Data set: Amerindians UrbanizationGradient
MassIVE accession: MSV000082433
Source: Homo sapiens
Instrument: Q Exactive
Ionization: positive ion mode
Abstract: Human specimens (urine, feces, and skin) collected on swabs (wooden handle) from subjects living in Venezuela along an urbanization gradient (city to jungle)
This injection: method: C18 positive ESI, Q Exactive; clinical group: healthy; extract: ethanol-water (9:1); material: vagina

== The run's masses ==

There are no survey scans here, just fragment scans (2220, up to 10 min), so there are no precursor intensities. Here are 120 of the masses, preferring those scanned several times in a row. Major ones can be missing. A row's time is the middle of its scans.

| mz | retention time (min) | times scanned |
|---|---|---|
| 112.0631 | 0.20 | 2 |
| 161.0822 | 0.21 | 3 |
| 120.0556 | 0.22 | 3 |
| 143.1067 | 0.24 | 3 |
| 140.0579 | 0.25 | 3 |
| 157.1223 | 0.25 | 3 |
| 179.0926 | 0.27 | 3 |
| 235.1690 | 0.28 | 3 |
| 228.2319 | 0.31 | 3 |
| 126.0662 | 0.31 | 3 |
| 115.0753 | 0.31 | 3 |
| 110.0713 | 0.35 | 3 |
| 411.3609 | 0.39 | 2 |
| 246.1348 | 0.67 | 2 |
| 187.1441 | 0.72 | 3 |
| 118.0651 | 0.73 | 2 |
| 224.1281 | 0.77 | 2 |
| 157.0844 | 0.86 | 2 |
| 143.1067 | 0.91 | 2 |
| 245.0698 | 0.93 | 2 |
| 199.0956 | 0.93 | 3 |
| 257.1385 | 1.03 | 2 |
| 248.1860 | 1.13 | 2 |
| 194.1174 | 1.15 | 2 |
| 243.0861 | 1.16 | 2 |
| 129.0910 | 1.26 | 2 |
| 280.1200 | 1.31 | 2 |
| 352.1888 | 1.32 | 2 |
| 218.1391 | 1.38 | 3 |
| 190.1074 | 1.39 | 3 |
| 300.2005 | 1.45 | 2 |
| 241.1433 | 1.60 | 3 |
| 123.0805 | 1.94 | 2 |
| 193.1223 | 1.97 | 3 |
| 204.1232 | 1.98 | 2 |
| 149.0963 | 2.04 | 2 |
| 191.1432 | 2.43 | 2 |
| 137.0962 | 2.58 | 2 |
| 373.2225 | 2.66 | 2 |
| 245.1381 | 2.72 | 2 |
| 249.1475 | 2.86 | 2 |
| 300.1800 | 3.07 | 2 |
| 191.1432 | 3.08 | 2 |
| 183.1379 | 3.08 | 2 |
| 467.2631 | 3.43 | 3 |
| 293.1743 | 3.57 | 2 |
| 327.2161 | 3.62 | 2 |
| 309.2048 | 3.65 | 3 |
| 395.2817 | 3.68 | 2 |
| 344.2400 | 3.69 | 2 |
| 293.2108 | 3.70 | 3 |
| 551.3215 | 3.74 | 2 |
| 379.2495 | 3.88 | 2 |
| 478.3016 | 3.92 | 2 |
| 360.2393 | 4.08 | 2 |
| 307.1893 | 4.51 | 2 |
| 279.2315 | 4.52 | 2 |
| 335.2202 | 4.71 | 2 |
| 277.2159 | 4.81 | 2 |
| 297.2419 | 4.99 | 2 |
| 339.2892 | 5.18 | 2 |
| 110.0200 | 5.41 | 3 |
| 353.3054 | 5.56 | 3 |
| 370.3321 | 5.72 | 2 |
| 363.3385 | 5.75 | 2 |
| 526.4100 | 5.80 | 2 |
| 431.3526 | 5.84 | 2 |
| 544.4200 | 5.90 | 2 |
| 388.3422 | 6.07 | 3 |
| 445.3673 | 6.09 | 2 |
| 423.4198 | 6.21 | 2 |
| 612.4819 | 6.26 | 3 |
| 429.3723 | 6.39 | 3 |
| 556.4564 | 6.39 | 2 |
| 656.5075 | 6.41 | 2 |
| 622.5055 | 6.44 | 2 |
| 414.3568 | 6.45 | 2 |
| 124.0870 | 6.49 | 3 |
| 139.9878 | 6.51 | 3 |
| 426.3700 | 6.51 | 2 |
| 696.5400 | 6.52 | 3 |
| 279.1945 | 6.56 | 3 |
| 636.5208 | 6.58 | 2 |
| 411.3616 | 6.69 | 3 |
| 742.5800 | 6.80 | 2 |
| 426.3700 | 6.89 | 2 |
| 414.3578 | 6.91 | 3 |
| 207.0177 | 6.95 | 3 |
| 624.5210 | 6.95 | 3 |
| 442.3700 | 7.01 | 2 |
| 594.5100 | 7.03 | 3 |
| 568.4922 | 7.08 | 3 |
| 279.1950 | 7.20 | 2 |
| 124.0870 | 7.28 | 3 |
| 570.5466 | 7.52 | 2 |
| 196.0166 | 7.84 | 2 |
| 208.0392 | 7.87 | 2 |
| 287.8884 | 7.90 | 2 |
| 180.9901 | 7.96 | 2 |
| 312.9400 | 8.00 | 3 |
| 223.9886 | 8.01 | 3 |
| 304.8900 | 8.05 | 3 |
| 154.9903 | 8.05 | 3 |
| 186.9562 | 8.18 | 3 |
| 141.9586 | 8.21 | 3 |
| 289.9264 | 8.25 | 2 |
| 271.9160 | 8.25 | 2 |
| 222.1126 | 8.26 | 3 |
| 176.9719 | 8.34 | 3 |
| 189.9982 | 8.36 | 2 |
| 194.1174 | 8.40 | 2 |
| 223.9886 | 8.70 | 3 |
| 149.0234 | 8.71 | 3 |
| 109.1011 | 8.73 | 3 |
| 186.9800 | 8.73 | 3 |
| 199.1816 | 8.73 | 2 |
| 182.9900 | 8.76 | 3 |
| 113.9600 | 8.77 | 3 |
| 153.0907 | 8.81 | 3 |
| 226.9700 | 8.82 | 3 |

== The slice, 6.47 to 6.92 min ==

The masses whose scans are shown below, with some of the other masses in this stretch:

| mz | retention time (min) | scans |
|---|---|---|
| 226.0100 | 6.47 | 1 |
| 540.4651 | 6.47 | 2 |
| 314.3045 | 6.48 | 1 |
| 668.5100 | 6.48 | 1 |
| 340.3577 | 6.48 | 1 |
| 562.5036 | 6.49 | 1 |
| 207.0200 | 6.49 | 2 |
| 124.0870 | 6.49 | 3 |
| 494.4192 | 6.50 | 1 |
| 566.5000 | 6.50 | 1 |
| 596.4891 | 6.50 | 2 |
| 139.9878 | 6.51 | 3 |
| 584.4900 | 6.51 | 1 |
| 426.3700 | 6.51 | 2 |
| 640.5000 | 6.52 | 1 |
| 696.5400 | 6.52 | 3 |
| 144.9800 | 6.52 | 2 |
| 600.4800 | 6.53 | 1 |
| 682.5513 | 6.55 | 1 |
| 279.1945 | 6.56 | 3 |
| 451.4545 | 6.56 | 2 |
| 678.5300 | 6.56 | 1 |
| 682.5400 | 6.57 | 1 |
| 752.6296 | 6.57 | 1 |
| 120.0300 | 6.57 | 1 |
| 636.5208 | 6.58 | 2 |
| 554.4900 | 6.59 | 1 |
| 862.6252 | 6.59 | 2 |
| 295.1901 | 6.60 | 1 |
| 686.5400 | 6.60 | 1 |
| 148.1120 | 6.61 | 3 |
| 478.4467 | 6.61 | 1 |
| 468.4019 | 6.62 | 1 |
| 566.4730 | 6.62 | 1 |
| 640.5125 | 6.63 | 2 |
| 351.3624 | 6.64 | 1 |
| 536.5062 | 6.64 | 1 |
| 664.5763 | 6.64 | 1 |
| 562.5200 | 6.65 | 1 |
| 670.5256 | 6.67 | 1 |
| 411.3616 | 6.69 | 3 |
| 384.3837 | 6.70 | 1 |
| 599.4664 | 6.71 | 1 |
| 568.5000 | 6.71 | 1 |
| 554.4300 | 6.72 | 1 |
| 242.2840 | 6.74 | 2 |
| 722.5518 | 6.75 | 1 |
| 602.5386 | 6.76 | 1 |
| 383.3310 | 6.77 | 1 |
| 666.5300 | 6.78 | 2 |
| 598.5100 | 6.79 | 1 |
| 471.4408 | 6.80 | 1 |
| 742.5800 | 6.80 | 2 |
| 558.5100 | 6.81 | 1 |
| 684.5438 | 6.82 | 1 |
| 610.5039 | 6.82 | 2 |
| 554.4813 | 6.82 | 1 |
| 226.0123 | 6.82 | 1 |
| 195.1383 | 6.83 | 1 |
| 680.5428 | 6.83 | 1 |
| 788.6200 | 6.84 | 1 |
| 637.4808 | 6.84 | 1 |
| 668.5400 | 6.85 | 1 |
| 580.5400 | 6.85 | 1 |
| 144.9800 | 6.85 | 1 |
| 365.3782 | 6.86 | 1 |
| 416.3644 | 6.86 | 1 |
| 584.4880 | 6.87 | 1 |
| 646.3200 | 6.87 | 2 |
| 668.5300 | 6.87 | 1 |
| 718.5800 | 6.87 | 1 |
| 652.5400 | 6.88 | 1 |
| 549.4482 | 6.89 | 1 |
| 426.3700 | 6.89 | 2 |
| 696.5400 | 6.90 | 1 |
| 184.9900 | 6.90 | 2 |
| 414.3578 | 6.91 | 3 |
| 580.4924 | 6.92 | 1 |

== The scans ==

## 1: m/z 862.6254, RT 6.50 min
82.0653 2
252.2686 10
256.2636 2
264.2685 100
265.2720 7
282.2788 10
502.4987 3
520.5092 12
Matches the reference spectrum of Hex2Cer 18:1;O2/16:0: C46H87NO13, ion [M+H]+.
Peak formulas, by exact mass: 520.5092 C34H66NO2+ | 502.4987 C34H64NO+ | 282.2788 C18H36NO+ | 264.2685 C18H34N+ | 256.2636 C16H34NO+ | 252.2686 C17H34N+ | 82.0653 C5H8N+

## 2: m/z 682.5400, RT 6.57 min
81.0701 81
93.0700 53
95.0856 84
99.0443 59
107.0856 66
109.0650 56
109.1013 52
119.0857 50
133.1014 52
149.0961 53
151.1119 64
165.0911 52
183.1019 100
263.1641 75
Candidate ion formulas, none certain: C43H72NO5+, score 0.74; C36H77NO8P+, score 0.11. The first would be C43H68O5 as [M+NH4]+. Under C43H72NO5+: assigned product ions: 263.1641 C16H23O3+, 183.1019 C10H15O3+, 165.0911 C10H13O2+, 151.1119 C10H15O+, 149.0961 C10H13O+, 119.0857 C9H11+, 109.1013 C8H13+, 109.0650 C7H9O+, 107.0856 C8H11+, 99.0443 C5H7O2+, 95.0856 C7H11+, 93.0700 C7H9+, 81.0701 C6H9+.

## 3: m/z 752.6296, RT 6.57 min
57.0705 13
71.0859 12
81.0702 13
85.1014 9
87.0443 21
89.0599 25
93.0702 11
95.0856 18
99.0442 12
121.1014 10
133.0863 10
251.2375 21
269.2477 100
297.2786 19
Low-mass fragments fit 99.0442 C5H7O2+, 95.0856 C7H11+, 93.0702 C7H9+, 89.0599 C4H9O2+, 87.0443 C4H7O2+, 85.1014 C6H13+, 81.0702 C6H9+, 71.0859 C5H11+, 57.0705 C4H9+. Often a marker: 89.0599 (polyethylene glycol unit); isomers are possible. Candidate ion formulas, none certain: C47H82N3O4+, score 0.09.

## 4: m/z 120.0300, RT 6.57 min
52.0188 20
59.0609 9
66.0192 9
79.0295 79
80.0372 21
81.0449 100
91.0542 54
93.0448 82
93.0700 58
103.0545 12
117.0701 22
Low-mass fragments fit 81.0449 C4H5N2+, 52.0188 C3H2N+.

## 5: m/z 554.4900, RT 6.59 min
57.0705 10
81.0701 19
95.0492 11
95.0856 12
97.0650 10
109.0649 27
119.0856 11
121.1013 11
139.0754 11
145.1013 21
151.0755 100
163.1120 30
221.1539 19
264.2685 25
Low-mass fragments fit 163.1120 C11H15O+, 145.1013 C11H13+, 119.0856 C9H11+, 109.0649 C7H9O+, 97.0650 C6H9O+, 95.0856 C7H11+, 95.0492 C6H7O+, 81.0701 C6H9+, 57.0705 C4H9+. Candidate ion formulas, none certain: C32H64N3O4+, score 0.20.

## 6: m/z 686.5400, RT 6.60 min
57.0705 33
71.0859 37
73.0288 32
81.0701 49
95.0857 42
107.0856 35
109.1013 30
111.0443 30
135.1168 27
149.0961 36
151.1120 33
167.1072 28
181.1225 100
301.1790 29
Tentative composition C35H76NO11+. The call may need more than this one scan.
Peak formulas, by exact mass: 301.1790 C19H25O3+ | 181.1225 C11H17O2+ | 167.1072 C10H15O2+ | 151.1120 C10H15O+ | 149.0961 C10H13O+ | 135.1168 C10H15+ | 111.0443 C6H7O2+ | 109.1013 C8H13+ | 107.0856 C8H11+ | 95.0857 C7H11+ | 81.0701 C6H9+ | 73.0288 C3H5O2+ | 71.0859 C5H11+ | 57.0705 C4H9+
Structure candidates for C35H72O11 [M+NH4]+, most likely first: CCCCCCCCCCCCCCCOCCOCCOCCOCCOCCOCCOCCOCCOCCOCCO: 0.12 | something else: 0.88

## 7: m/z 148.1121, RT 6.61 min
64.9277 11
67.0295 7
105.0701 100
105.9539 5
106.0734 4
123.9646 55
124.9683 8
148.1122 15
The ion is C10H14N+.
Peak formulas, by exact mass: 148.1122 C10H14N+ precursor | 105.0701 C8H9+ (C2H5N lost)

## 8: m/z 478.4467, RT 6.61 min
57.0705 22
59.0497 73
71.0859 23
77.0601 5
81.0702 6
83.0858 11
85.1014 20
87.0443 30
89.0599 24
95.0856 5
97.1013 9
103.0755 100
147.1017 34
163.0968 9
Low-mass fragments fit 147.1017 C7H15O3+, 103.0755 C5H11O2+, 97.1013 C7H13+, 89.0599 C4H9O2+, 87.0443 C4H7O2+, 85.1014 C6H13+, 83.0858 C6H11+, 81.0702 C6H9+, 71.0859 C5H11+, 59.0497 C3H7O+, 57.0705 C4H9+. Often a marker: 89.0599 (polyethylene glycol unit); isomers are possible.

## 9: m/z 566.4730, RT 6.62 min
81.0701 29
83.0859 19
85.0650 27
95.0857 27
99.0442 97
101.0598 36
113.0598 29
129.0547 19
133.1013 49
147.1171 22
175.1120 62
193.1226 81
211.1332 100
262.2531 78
Low-mass fragments fit 147.1171 C11H15+, 129.0547 C6H9O3+, 113.0598 C6H9O2+, 101.0598 C5H9O2+, 99.0442 C5H7O2+, 95.0857 C7H11+, 85.0650 C5H9O+, 83.0859 C6H11+, 81.0701 C6H9+.

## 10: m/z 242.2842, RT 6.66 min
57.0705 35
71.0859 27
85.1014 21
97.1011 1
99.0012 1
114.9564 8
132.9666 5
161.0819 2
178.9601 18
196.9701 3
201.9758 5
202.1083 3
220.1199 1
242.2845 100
The ion is C16H36N+.
Peak formulas, by exact mass: 242.2845 C16H36N+ precursor | 85.1014 C6H13+ (C10H23N lost) | 71.0859 C5H11+ (C11H25N lost) | 57.0705 C4H9+ (C12H27N lost)

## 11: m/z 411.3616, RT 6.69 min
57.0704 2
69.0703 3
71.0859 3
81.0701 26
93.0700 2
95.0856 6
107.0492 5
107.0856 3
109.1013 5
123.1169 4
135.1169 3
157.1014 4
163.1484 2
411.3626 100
The ion is C29H47O+.
Peak formulas, by exact mass: 411.3626 C29H47O+ precursor | 163.1484 C12H19+ | 157.1014 C12H13+ | 135.1169 C10H15+ | 123.1169 C9H15+ | 109.1013 C8H13+ | 107.0856 C8H11+ | 107.0492 C7H7O+ | 95.0856 C7H11+ | 93.0700 C7H9+ | 81.0701 C6H9+ | 71.0859 C5H11+ | 69.0703 C5H9+ | 57.0704 C4H9+

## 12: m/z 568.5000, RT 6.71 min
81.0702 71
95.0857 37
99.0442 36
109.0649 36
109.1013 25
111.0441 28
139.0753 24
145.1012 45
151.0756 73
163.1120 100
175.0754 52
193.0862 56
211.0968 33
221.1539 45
Low-mass fragments fit 163.1120 C11H15O+, 145.1012 C11H13+, 111.0441 C6H7O2+, 109.1013 C8H13+, 109.0649 C7H9O+, 99.0442 C5H7O2+, 95.0857 C7H11+, 81.0702 C6H9+.

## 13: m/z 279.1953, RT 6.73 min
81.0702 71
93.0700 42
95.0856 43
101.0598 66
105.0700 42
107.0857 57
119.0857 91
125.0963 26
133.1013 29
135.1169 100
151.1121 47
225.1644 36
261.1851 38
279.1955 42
The ion is C17H27O3+.
Peak formulas, by exact mass: 279.1955 C17H27O3+ precursor | 261.1851 C17H25O2+ (H2O lost) | 225.1644 C17H21+ (3 H2O lost) | 151.1121 C10H15O+ (C7H12O2 lost) | 135.1169 C10H15+ (C7H12O3 lost) | 119.0857 C9H11+ (C8H16O3 lost) | 107.0857 C8H11+ (C9H16O3 lost) | 105.0700 C8H9+ (C9H18O3 lost) | 101.0598 C5H9O2+ (C12H18O lost) | 95.0856 C7H11+ (C10H16O3 lost) | 93.0700 C7H9+ (C10H18O3 lost) | 81.0702 C6H9+ (C11H18O3 lost)

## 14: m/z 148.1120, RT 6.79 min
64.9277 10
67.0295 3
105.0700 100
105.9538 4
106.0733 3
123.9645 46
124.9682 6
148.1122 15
The ion is C10H14N+.
Peak formulas, by exact mass: 148.1122 C10H14N+ precursor | 105.0700 C8H9+ (C2H5N lost)

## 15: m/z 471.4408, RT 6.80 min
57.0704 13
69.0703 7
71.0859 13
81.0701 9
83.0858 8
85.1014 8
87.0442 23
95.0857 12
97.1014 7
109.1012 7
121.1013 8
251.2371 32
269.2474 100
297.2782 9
Best formula C29H58O4 as [M+H]+; not identified further.
Peak formulas, by exact mass: 297.2782 C19H37O2+ (C10H22O2 lost) | 269.2474 C17H33O2+ | 251.2371 C17H31O+ | 109.1012 C8H13+ | 97.1014 C7H13+ | 95.0857 C7H11+ | 87.0442 C4H7O2+ | 85.1014 C6H13+ | 83.0858 C6H11+ | 81.0701 C6H9+ | 71.0859 C5H11+ | 69.0703 C5H9+ | 57.0704 C4H9+

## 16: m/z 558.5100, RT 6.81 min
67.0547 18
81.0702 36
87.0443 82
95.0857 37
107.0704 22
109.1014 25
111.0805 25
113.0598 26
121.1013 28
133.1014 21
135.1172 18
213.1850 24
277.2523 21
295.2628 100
Tentative composition C33H68NO5+.
Peak formulas, by exact mass: 295.2628 C19H35O2+ | 277.2523 C19H33O+ | 213.1850 C13H25O2+ | 135.1172 C10H15+ | 113.0598 C6H9O2+ | 111.0805 C7H11O+ | 109.1014 C8H13+ | 107.0704 C4H11O3+ | 95.0857 C7H11+ | 87.0443 C4H7O2+ | 81.0702 C6H9+ | 67.0547 C5H7+

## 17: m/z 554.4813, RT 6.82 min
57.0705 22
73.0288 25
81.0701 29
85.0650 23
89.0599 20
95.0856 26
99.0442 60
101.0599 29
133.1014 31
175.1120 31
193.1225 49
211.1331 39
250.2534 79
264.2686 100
Tentative composition C33H64NO5+. A better scan would help confirm this.
Peak formulas, by exact mass: 264.2686 C18H34N+ | 250.2534 C17H32N+ | 211.1331 C12H19O3+ | 193.1225 C12H17O2+ | 175.1120 C12H15O+ | 101.0599 C5H9O2+ | 99.0442 C5H7O2+ | 95.0856 C7H11+ | 85.0650 C5H9O+ | 81.0701 C6H9+ | 73.0288 C3H5O2+ | 57.0705 C4H9+
Structure candidates for C33H63NO5 [M+H]+, most likely first: Topostin B-553, CCCCCCCCCCCCCC(CC(=O)NCC(=O)O)OC(=O)CCCCCCCCCCCC(C)C: 0.08 | CC(C)CCCCCCCCCCCC(=O)OC(CCCCCCCCCCC(C)C)CC(=O)NCC(=O)O: 0.06 | something else: 0.86

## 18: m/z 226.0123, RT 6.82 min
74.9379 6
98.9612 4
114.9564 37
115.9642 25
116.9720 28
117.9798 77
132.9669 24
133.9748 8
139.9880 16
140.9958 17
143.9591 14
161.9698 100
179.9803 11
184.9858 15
Reads as inorganic or metal-containing ion.

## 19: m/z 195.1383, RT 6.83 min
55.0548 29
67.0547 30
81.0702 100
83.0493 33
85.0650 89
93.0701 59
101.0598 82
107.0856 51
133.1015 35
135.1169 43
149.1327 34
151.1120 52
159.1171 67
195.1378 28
The ion is C12H19O2+.
Peak formulas, by exact mass: 195.1378 C12H19O2+ precursor | 159.1171 C12H15+ (2 H2O lost) | 151.1120 C10H15O+ (C2H4O lost) | 149.1327 C11H17+ (CH2O2 lost) | 135.1169 C10H15+ (C2H4O2 lost) | 107.0856 C8H11+ (C4H8O2 lost) | 101.0598 C5H9O2+ (C7H10 lost) | 93.0701 C7H9+ (C5H10O2 lost) | 85.0650 C5H9O+ (C7H10O lost) | 83.0493 C5H7O+ (C7H12O lost) | 81.0702 C6H9+ (C6H10O2 lost) | 67.0547 C5H7+ (C7H12O2 lost) | 55.0548 C4H7+ (C8H12O2 lost)

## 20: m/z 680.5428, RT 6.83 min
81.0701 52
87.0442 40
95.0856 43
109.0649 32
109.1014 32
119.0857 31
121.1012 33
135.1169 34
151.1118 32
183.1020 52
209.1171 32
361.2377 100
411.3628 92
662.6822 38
Low-mass fragments fit 151.1118 C10H15O+, 135.1169 C10H15+, 119.0857 C9H11+, 109.1014 C8H13+, 109.0649 C7H9O+, 95.0856 C7H11+, 87.0442 C4H7O2+, 81.0701 C6H9+. Candidate ion formulas, none certain: C35H74N3O9+, score 0.22; C40H74NO7+, score 0.18.

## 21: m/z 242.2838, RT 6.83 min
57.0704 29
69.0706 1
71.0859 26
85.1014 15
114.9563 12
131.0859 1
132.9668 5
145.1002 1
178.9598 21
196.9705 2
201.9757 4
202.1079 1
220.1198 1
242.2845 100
The ion is C16H36N+.
Peak formulas, by exact mass: 242.2845 C16H36N+ precursor | 85.1014 C6H13+ (C10H23N lost) | 71.0859 C5H11+ (C11H25N lost) | 57.0704 C4H9+ (C12H27N lost)

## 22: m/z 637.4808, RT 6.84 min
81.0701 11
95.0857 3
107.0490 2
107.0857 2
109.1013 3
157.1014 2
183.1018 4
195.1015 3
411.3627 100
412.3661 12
Low-mass fragments fit 81.0701 C6H9+. Candidate ion formulas, none certain: C36H65N2O7+, score 0.13.

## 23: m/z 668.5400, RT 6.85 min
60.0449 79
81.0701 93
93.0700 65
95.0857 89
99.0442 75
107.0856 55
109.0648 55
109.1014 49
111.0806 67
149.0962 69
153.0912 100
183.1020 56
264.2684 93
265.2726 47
Low-mass fragments fit 149.0962 C10H13O+, 111.0806 C7H11O+, 109.1014 C8H13+, 109.0648 C7H9O+, 107.0856 C8H11+, 99.0442 C5H7O2+, 95.0857 C7H11+, 93.0700 C7H9+, 81.0701 C6H9+, 60.0449 C2H6NO+.

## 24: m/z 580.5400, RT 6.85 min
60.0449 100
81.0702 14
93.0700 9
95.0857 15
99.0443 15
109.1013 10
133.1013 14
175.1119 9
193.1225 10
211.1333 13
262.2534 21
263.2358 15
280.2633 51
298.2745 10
Low-mass fragments fit 109.1013 C8H13+, 99.0443 C5H7O2+, 95.0857 C7H11+, 93.0700 C7H9+, 81.0702 C6H9+, 60.0449 C2H6NO+.

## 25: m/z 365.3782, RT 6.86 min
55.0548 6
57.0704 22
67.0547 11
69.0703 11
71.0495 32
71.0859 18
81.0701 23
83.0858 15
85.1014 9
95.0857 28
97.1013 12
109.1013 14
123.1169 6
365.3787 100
Tentative composition C25H49O+.
Peak formulas, by exact mass: 365.3787 C25H49O+ precursor | 123.1169 C9H15+ | 109.1013 C8H13+ | 97.1013 C7H13+ | 95.0857 C7H11+ | 85.1014 C6H13+ | 83.0858 C6H11+ | 81.0701 C6H9+ | 71.0859 C5H11+ | 71.0495 C4H7O+ | 69.0703 C5H9+ | 67.0547 C5H7+ | 57.0704 C4H9+ | 55.0548 C4H7+

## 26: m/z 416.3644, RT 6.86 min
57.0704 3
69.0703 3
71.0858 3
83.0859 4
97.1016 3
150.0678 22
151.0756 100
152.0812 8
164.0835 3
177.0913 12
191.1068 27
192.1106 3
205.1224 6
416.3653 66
Tentative composition C24H48NO4+. What was isolated is the M+2 isotope of that ion.

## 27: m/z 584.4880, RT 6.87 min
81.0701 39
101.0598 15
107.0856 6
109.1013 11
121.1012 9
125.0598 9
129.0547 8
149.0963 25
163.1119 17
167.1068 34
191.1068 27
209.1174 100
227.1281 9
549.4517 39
Mass differences fit H2O + NH3 to 549.4517. Candidate ion formulas, none certain: C34H66NO6+, score 0.85. The first would be C34H62O6 as [M+NH4]+. Under C34H66NO6+: fragments: 549.4517 C34H61O5+, 227.1281 C12H19O4+, 209.1174 C12H17O3+, 191.1068 C12H15O2+, 167.1068 C10H15O2+, 163.1119 C11H15O+, 149.0963 C10H13O+, 129.0547 C6H9O3+, 125.0598 C7H9O2+, 109.1013 C8H13+, 107.0856 C8H11+, 101.0598 C5H9O2+, 81.0701 C6H9+.

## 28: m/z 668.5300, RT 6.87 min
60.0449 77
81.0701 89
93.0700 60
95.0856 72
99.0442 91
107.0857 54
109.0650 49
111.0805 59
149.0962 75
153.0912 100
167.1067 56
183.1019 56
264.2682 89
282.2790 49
Low-mass fragments fit 149.0962 C10H13O+, 111.0805 C7H11O+, 109.0650 C7H9O+, 107.0857 C8H11+, 99.0442 C5H7O2+, 95.0856 C7H11+, 93.0700 C7H9+, 81.0701 C6H9+, 60.0449 C2H6NO+. Candidate ion formulas, none certain: C35H74NO10+, score 0.12.

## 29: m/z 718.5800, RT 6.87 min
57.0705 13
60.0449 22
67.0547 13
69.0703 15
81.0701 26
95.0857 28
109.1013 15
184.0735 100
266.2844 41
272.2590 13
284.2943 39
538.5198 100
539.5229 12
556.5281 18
Mass differences fit C6H10O5 to 556.5281. Low-mass fragments fit 109.1013 C8H13+, 95.0857 C7H11+, 81.0701 C6H9+, 69.0703 C5H9+, 67.0547 C5H7+, 60.0449 C2H6NO+, 57.0705 C4H9+.

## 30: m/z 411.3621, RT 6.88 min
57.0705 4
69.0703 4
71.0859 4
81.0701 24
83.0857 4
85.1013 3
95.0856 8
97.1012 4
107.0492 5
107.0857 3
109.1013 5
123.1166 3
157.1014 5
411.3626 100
The ion is C29H47O+. Likely class: Steroids and steroid derivatives.
Peak formulas, by exact mass: 411.3626 C29H47O+ precursor | 157.1014 C12H13+ | 123.1166 C9H15+ | 109.1013 C8H13+ | 107.0857 C8H11+ | 107.0492 C7H7O+ | 97.1012 C7H13+ | 95.0856 C7H11+ | 85.1013 C6H13+ | 83.0857 C6H11+ | 81.0701 C6H9+ | 71.0859 C5H11+ | 69.0703 C5H9+ | 57.0705 C4H9+

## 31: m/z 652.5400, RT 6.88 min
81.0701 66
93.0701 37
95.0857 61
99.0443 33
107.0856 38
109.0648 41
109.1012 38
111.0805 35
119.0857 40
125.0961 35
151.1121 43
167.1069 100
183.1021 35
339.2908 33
Low-mass fragments fit 151.1121 C10H15O+, 119.0857 C9H11+, 111.0805 C7H11O+, 109.1012 C8H13+, 109.0648 C7H9O+, 107.0856 C8H11+, 99.0443 C5H7O2+, 95.0857 C7H11+, 93.0701 C7H9+, 81.0701 C6H9+.

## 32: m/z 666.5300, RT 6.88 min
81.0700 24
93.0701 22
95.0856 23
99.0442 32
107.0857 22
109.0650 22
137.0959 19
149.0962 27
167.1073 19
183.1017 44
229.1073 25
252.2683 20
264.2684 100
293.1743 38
Tentative composition C39H72NO7+. A better scan would help confirm this.
Peak formulas, by exact mass: 293.1743 C17H25O4+ | 264.2684 C18H34N+ | 252.2683 C17H34N+ | 229.1073 C11H17O5+ | 183.1017 C10H15O3+ | 167.1073 C10H15O2+ | 149.0962 C10H13O+ | 137.0959 C9H13O+ | 109.0650 C7H9O+ | 107.0857 C8H11+ | 99.0442 C5H7O2+ | 95.0856 C7H11+ | 93.0701 C7H9+ | 81.0700 C6H9+

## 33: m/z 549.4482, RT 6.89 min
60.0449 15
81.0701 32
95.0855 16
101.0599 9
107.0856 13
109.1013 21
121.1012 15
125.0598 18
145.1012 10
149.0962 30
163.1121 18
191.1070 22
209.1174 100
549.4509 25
Low-mass fragments fit 163.1121 C11H15O+, 149.0962 C10H13O+, 145.1012 C11H13+, 125.0598 C7H9O2+, 109.1013 C8H13+, 107.0856 C8H11+, 101.0599 C5H9O2+, 95.0855 C7H11+, 81.0701 C6H9+, 60.0449 C2H6NO+. Candidate ion formulas, none certain: C29H61N2O7+, score 0.44.

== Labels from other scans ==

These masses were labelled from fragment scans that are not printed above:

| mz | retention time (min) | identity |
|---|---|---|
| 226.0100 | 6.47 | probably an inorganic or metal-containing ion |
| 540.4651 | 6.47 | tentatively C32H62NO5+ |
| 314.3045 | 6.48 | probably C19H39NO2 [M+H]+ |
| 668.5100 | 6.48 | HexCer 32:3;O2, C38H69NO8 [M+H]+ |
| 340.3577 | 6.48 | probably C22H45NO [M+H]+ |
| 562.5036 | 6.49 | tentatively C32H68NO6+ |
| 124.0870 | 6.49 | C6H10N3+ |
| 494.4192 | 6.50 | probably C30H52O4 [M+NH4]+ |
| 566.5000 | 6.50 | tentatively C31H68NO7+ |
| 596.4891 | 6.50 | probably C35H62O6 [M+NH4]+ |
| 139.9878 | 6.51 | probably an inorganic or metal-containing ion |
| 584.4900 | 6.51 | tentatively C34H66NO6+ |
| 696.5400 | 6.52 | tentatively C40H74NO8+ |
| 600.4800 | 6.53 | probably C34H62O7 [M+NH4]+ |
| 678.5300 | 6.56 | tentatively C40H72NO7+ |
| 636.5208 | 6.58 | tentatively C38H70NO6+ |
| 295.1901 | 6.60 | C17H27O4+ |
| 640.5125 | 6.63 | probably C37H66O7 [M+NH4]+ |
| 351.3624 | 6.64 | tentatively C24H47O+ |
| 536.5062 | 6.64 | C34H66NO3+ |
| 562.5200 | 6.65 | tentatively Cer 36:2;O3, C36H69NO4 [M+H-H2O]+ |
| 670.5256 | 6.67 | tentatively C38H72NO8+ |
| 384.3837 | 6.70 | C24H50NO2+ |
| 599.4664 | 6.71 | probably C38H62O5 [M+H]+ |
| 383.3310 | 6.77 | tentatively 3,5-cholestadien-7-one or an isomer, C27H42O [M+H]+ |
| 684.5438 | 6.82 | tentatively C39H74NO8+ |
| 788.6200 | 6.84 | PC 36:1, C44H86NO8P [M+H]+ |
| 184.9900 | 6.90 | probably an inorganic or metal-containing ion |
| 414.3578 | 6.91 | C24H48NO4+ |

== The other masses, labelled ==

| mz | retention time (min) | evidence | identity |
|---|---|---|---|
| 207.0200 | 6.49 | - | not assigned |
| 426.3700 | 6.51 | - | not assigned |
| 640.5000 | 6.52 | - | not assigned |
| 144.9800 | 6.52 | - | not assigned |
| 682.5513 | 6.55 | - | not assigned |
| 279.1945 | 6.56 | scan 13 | C17H27O3+ |
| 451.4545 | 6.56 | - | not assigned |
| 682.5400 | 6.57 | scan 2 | not assigned |
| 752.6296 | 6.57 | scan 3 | not assigned |
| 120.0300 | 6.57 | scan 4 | not assigned |
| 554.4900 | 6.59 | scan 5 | not assigned |
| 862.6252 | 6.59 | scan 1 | putatively Hex2Cer 18:1;O2/16:0, C46H87NO13 [M+H]+ |
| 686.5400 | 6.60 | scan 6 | tentatively C35H76NO11+ |
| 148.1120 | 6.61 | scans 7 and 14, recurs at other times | C10H14N+ (perhaps background, or a peak's tail) |
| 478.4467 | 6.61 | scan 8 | not assigned |
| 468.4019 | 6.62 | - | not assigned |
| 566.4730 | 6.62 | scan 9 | not assigned |
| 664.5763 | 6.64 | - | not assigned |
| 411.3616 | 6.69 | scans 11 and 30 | C29H47O+ |
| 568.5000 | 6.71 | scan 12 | not assigned |
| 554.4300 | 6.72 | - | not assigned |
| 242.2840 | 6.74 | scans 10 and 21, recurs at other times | C16H36N+ (perhaps background, or a peak's tail) |
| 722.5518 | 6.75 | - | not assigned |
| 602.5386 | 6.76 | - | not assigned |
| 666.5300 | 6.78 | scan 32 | tentatively C39H72NO7+ |
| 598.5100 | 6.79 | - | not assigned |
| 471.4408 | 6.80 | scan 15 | probably C29H58O4 [M+H]+ |
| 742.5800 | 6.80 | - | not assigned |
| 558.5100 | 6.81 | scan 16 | tentatively C33H68NO5+ |
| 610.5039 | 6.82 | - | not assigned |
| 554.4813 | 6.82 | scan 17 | tentatively C33H64NO5+ |
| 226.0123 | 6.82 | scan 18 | probably an inorganic or metal-containing ion |
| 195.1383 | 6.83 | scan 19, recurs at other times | C12H19O2+ (perhaps background, or a peak's tail) |
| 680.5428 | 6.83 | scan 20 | not assigned |
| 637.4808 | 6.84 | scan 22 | not assigned |
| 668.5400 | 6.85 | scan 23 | not assigned |
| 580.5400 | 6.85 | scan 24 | not assigned |
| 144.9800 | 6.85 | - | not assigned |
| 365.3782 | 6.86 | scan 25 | tentatively C25H49O+ |
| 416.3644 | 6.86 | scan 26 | perhaps an isotope peak of C24H48NO4+ |
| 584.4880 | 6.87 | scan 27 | not assigned |
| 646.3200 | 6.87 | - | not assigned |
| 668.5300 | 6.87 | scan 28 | not assigned |
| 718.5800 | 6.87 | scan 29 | not assigned |
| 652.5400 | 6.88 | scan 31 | not assigned |
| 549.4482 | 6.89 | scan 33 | not assigned |
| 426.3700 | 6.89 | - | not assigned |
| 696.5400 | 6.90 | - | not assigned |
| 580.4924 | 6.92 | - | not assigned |